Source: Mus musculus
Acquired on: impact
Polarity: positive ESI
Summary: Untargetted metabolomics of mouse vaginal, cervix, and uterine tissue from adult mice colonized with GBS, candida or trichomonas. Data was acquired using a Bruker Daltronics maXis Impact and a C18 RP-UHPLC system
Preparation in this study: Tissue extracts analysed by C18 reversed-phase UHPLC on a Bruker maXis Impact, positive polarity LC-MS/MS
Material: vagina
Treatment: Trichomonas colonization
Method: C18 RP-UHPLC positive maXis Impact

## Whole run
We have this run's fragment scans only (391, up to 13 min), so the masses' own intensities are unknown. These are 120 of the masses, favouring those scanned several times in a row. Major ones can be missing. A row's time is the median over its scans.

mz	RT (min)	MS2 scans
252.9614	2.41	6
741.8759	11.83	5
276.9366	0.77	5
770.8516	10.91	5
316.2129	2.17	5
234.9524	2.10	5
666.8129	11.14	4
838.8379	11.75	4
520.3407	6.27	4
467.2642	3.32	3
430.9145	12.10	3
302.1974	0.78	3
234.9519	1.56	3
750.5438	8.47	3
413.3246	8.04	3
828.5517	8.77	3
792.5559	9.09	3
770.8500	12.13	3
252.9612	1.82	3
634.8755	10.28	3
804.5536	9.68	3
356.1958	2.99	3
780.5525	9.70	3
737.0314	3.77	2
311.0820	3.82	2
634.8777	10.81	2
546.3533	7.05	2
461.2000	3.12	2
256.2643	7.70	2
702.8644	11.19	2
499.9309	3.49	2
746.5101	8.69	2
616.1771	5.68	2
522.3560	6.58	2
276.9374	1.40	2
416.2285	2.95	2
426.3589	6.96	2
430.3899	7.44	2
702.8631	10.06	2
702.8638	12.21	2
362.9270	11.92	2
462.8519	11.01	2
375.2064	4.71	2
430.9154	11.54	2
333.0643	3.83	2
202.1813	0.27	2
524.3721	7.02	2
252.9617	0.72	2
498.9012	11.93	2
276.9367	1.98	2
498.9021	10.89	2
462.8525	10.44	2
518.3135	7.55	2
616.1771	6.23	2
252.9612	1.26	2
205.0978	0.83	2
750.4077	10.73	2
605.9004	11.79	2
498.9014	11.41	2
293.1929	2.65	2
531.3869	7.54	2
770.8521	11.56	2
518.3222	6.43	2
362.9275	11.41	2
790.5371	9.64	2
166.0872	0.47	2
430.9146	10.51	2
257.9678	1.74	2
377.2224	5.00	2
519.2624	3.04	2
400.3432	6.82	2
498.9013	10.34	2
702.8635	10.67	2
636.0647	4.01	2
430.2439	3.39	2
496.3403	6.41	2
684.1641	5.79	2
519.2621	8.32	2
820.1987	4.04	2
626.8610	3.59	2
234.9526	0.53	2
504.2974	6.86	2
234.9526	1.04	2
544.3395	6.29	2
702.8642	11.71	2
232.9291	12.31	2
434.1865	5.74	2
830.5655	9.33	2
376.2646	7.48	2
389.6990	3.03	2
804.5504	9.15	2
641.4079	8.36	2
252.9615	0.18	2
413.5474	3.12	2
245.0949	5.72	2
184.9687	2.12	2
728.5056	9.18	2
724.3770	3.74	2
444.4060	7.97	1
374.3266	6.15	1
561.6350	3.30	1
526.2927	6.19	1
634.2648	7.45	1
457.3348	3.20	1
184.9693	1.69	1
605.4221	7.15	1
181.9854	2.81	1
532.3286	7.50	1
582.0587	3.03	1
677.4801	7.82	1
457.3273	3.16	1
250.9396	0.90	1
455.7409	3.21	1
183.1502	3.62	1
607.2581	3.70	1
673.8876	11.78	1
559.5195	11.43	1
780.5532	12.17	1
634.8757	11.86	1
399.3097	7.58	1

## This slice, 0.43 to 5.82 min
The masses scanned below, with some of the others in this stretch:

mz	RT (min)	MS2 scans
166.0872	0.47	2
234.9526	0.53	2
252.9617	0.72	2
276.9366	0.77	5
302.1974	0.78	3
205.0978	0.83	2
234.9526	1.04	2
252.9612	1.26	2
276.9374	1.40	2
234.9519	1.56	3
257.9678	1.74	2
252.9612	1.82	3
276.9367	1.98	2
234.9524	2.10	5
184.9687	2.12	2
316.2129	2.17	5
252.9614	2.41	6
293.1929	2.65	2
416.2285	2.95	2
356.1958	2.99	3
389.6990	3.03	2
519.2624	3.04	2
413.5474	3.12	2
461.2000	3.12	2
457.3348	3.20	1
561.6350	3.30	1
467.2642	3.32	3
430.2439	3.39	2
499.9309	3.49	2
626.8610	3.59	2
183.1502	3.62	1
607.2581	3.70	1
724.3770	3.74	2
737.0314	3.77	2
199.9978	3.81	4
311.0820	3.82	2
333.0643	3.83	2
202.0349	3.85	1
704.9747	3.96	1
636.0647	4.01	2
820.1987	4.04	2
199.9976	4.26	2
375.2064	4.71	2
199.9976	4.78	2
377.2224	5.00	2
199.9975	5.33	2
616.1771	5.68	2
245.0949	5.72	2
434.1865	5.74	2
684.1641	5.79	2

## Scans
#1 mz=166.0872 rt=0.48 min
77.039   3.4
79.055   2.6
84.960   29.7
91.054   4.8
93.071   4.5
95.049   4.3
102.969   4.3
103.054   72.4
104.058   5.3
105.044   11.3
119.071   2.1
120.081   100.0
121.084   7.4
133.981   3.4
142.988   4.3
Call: Phenylalanine, NC(Cc1ccccc1)C(=O)O; C9H11NO2, [M+H]+. No standard was run. Class: Carboxylic acids and derivatives.
Peaks:
- 91.054 C7H7+ benzyl/tropylium
- 93.071 C7H9+ (*Cc1ccccc1)
- 95.049 C6H7O+ (C3H5NO lost)
- 103.054 C8H7+ (CH5NO2 lost)
- 120.081 C8H10N+ phenylalanine immonium
Structure candidates for C9H11NO2 [M+H]+, most likely first:
- Phenylalanine, NC(Cc1ccccc1)C(=O)O (0.92)
- something else (0.08)

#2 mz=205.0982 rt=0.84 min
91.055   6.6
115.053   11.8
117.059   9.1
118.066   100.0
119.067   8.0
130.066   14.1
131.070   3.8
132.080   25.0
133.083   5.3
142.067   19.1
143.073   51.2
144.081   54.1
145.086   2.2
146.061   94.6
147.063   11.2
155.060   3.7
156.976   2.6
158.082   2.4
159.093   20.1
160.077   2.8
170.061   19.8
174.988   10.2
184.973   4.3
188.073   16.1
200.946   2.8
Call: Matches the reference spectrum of Tryptophan. Formula C11H12N2O2, ion [M+H]+, structure NC(Cc1c[nH]c2ccccc12)C(=O)O. Isomers are not excluded.
Peaks:
- 91.055 C7H7+
- 118.066 C8H8N+ (*c1c[nH]c2ccccc12)
- 130.066 C9H8N+ indolylmethyl (quinolinium)
- 132.080 C9H10N+ (*Cc1c[nH]c2ccccc12)
- 142.067 C10H8N+ (CH5NO2 lost)
- 143.073 C10H9N+•
- 144.081 C10H10N+ (CH3NO2 lost)
- 146.061 C9H8NO+ (C2H5NO lost)
- 159.093 C10H11N2+ tryptophan immonium
- 170.061 C11H8NO+ (H2O + NH3 lost)
- 188.073 C11H10NO2+ (NH3 lost)

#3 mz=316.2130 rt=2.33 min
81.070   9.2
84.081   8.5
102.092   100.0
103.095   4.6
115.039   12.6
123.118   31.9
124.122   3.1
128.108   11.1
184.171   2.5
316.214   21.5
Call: Likely formula C16H29NO5 ([M+H]+, ion C16H30NO5+). Class: Fatty Acyls.
Peaks:
- 81.070 C6H9+
- 84.081 C5H10N+
- 102.092 C5H12NO+
- 115.039 C5H7O3+
- 123.118 C9H15+
- 128.108 C7H14NO+
- 316.214 precursor
Structure candidates for C16H29NO5 [M+H]+, most likely first:
- COC(=O)CCC(=O)OCCN1C(C)(C)CC(O)CC1(C)C (0.11)
- CC1(C)CC(OC(=O)CCCC(=O)O)CC(C)(C)N1CCO (in silico) (0.03)
- COC(=O)CCC(=O)OC1CC(C)(C)N(CCO)C(C)(C)C1 (in silico) (0.03)
- something else (0.83)

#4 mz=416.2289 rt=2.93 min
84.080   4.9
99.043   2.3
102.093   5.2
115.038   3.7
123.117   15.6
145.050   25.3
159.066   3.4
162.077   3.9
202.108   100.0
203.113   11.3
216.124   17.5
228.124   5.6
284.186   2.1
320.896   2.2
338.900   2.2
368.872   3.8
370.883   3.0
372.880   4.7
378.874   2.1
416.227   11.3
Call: Likely formula C20H33NO8 ([M+H]+, ion C20H34NO8+).
Peaks:
- 84.080 C5H10N+
- 123.117 C9H15+
- 145.050 C6H9O4+
- 202.108 C9H16NO4+
- 216.124 C10H18NO4+
- 228.124 C11H18NO4+
- 416.227 precursor
Structure candidates for C20H33NO8 [M+H]+, most likely first:
- COC(=O)CCC(=O)OC1CC(C)(C)N(CCOC(=O)CCC(=O)O)C(C)(C)C1 (in silico) (0.21)
- something else (0.79)

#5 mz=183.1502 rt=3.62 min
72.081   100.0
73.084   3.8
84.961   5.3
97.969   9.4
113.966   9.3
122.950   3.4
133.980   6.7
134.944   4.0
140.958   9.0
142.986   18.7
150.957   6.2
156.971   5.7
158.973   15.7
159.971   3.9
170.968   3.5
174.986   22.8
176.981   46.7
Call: Tentative composition C10H19N2O+. Much of the strong signal is not assigned to this ion.

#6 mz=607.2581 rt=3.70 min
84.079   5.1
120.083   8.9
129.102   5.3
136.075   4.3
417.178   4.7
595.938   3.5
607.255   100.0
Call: Tentative composition C30H38F3N4O4S+. This scan alone may not settle the call.
Peaks:
- 120.083 C5H11FNO+
- 129.102 C6H13N2O+
- 136.075 C8H10NO+
- 607.255 precursor
Structure candidates for C30H37F3N4O4S [M+H]+, most likely first:
- C=CS(=O)(=O)NCC1CCN(C(=O)c2ccc(C(CC3CCCNC3)C(=O)NCc3ccc(C(F)(F)F)cc3)cc2)C1 (0.14)
- something else (0.86)

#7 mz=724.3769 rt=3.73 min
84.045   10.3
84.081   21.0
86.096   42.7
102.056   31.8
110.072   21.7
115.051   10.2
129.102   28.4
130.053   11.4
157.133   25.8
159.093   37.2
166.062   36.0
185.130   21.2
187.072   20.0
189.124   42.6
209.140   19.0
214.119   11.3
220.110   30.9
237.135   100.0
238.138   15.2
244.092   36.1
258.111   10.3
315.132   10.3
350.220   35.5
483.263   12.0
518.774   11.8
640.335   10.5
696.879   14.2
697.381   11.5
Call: Low-mass fragments fit 102.056 C4H8NO2+, 86.096 C5H12N+, 84.081 C5H10N+, 84.045 C4H6NO+. Often a marker: 86.096 (leucine or isoleucine immonium), 84.081 (lysine or pipecolate immonium); isomers are possible.

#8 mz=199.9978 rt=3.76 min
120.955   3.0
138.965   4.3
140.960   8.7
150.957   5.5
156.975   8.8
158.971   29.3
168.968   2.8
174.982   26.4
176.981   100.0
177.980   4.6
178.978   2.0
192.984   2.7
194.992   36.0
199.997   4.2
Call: Reads as inorganic or metal-containing ion.

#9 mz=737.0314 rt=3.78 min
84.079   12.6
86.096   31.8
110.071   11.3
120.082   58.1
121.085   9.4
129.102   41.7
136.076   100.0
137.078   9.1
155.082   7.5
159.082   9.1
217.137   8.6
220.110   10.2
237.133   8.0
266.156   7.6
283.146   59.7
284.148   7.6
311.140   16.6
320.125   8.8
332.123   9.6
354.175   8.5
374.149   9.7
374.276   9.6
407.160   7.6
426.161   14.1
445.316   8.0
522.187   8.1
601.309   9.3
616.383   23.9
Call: Low-mass fragments fit 120.082 C8H10N+, 86.096 C5H12N+. Often a marker: 120.082 (phenylalanine immonium), 86.096 (leucine or isoleucine immonium); isomers are possible.

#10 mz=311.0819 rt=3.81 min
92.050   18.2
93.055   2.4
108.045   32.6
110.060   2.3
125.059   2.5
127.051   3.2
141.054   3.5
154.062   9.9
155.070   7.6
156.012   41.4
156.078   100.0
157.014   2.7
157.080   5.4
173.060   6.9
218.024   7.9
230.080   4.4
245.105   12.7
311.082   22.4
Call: [M+H]+ of C12H14N4O4S, probably Sulfadimethoxine, COc1cc(NS(=O)(=O)c2ccc(N)cc2)nc(OC)n1. Class: Benzene and substituted derivatives.
Peaks:
- 92.050 C6H6N+ (*c1ccc(N)cc1)
- 108.045 C6H6NO+
- 154.062 C6H8N3O2+ (*Nc1cc(OC)nc(OC)n1)
- 156.012 C6H6NO2S+ (*S(=O)(=O)c1ccc(N)cc1)
- 156.078 C6H10N3O2+ (*Nc1cc(OC)nc(OC)n1)
- 218.024 C6H8N3O4S+ (*S(=O)(=O)Nc1cc(OC)nc(OC)n1)
- 245.105 C12H13N4O2+ (H2O2S lost)
- 311.082 precursor
Structure candidates for C12H14N4O4S [M+H]+, most likely first:
- Sulfadimethoxine, COc1cc(NS(=O)(=O)c2ccc(N)cc2)nc(OC)n1 (0.79)
- sulphamoprine, COc1cc(OC)nc(NS(=O)(=O)c2ccc(N)cc2)n1 (0.09)
- Sulfadoxine, COc1ncnc(NS(=O)(=O)c2ccc(N)cc2)c1OC (0.05)
- something else (0.07)

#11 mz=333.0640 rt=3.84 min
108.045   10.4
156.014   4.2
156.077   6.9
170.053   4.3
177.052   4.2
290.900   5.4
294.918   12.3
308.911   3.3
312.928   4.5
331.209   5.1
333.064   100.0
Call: Elutes with scan 10, and together they fit one molecule, C12H14N4O4S, as [M+H]+ there and [M+Na]+ here. That would make the ion C12H14N4NaO4S+.

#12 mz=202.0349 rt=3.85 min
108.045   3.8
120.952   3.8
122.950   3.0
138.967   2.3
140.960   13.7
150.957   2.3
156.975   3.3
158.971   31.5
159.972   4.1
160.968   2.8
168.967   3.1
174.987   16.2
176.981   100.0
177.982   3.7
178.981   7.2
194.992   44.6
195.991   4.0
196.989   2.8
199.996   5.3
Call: Reads as inorganic or metal-containing ion.

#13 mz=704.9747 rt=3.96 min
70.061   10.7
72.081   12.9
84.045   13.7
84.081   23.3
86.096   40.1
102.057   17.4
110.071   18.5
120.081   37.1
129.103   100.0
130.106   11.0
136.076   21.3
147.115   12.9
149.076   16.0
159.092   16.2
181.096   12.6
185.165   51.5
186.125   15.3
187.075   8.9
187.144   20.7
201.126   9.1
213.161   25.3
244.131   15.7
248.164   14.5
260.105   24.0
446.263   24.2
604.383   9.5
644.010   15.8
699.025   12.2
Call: Formula only (level 4): C18H21BrF2N4O16, [M+K]+.
Peaks:
- 72.081 C4H10N+
- 84.045 C4H6NO+
- 84.081 C5H10N+
- 86.096 C5H12N+
- 110.071 C5H8N3+
- 129.103 C6H13N2O+
- 136.076 C8H10NO+
- 149.076 C10H10F+
- 159.092 C10H11N2+
- 185.165 C10H21N2O+
- 186.125 C8H16N3O2+
- 187.144 C9H19N2O2+
- 213.161 C11H21N2O2+

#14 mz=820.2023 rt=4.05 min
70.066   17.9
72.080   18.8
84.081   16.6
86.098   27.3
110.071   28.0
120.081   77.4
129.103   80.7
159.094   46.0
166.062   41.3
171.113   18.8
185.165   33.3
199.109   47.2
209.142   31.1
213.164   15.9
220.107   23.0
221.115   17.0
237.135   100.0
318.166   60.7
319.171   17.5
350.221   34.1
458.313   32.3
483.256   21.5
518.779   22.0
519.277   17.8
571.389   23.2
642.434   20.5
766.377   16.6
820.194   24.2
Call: Low-mass fragments fit 120.081 C8H10N+, 110.071 C5H8N3+, 86.098 C5H12N+, 84.081 C5H10N+, 72.080 C4H10N+, 70.066 C4H8N+. Often a marker: 120.081 (phenylalanine immonium), 110.071 (histidine immonium), 86.098 (leucine or isoleucine immonium); isomers are possible.

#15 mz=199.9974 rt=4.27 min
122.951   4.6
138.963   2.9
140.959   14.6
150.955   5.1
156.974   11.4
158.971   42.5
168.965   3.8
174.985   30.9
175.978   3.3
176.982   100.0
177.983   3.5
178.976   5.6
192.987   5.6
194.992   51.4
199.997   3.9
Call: Reads as inorganic or metal-containing ion.

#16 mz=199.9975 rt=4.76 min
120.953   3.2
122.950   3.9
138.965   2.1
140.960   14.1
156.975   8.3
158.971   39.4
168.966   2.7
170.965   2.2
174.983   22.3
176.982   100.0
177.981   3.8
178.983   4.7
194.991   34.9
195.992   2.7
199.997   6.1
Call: Reads as inorganic or metal-containing ion.

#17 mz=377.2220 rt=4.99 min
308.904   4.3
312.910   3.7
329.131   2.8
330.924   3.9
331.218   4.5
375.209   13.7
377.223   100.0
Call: Tentative composition C24H29N2O2+. This scan alone may not settle the call.

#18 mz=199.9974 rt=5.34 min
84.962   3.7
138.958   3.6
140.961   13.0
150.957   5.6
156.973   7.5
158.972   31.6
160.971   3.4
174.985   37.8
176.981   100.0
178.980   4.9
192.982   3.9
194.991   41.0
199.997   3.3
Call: Reads as inorganic or metal-containing ion.

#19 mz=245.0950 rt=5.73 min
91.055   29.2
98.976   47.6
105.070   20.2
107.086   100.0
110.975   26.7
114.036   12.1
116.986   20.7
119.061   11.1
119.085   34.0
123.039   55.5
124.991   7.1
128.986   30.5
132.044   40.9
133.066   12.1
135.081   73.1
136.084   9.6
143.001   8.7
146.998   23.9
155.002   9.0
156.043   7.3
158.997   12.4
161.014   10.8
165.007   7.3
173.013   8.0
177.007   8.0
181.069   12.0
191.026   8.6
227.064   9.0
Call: Low-mass fragments fit 107.086 C8H11+, 105.070 C8H9+, 91.055 C7H7+. Often a marker: 91.055 (benzyl or tropylium); isomers are possible.

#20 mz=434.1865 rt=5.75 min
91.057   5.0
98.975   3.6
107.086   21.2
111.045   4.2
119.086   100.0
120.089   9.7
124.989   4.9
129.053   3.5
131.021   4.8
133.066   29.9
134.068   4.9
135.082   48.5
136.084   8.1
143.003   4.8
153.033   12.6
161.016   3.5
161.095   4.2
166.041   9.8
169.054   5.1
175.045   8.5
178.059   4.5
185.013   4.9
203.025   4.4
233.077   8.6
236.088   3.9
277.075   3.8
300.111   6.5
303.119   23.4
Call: Low-mass fragments fit 135.082 C9H11O+, 119.086 C9H11+, 107.086 C8H11+.

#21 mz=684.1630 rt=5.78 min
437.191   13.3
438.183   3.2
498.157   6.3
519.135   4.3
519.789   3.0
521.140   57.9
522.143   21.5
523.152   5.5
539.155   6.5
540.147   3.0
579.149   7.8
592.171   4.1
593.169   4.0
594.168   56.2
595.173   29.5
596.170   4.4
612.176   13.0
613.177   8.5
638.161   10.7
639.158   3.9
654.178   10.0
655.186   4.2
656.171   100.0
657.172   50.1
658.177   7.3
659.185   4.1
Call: Precursor loses CO to 656.171, CH2O2 to 638.161.

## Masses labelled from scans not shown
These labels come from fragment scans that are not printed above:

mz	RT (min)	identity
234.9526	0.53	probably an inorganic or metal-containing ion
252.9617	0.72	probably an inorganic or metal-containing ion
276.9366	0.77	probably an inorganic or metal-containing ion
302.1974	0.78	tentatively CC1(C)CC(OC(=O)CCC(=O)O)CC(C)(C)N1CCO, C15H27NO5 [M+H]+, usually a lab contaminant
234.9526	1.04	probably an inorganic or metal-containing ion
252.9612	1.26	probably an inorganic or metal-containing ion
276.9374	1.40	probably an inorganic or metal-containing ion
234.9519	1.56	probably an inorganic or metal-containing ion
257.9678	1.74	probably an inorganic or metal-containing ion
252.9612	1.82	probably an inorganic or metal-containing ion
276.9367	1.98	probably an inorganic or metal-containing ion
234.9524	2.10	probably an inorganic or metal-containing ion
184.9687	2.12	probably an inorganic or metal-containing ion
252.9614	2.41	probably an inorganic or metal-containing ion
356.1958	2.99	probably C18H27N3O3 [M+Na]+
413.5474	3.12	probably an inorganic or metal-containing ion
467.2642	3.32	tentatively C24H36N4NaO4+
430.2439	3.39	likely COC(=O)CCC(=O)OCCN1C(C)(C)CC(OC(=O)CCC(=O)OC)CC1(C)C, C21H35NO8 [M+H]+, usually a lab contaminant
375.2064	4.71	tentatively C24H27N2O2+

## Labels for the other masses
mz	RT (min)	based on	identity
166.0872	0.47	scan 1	Phenylalanine, C9H11NO2 [M+H]+
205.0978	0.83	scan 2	putatively Tryptophan, C11H12N2O2 [M+H]+
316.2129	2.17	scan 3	probably C16H29NO5 [M+H]+
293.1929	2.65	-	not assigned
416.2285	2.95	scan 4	probably C20H33NO8 [M+H]+
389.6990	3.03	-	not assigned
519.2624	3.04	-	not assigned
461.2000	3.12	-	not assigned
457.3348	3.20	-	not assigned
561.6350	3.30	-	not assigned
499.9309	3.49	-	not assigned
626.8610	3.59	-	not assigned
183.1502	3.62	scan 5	tentatively C10H19N2O+ (the spectrum may be mixed)
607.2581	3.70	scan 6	tentatively C30H38F3N4O4S+
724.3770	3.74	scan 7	not assigned
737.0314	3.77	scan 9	not assigned
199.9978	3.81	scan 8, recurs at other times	probably an inorganic or metal-containing ion (perhaps background, or a peak's tail)
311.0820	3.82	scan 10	likely Sulfadimethoxine, C12H14N4O4S [M+H]+, often an added standard
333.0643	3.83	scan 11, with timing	probably [M+Na]+ of the molecule that gives 311.0820 (likely Sulfadimethoxine), often an added standard
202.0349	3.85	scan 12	probably an inorganic or metal-containing ion
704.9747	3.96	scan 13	probably C18H21BrF2N4O16 [M+K]+
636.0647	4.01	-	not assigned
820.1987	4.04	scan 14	not assigned
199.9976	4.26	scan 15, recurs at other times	probably an inorganic or metal-containing ion (perhaps background, or a peak's tail)
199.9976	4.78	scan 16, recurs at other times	probably an inorganic or metal-containing ion (perhaps background, or a peak's tail)
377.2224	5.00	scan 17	tentatively C24H29N2O2+
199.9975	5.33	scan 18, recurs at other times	probably an inorganic or metal-containing ion (perhaps background, or a peak's tail)
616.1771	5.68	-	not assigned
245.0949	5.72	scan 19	not assigned
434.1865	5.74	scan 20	not assigned
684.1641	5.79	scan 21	not assigned

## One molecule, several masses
- At 3.82 min, 2 masses probably come from one molecule, likely Sulfadimethoxine (C12H14N4O4S), often an added standard: 311.0820 [M+H]+ and 333.0643 [M+Na]+.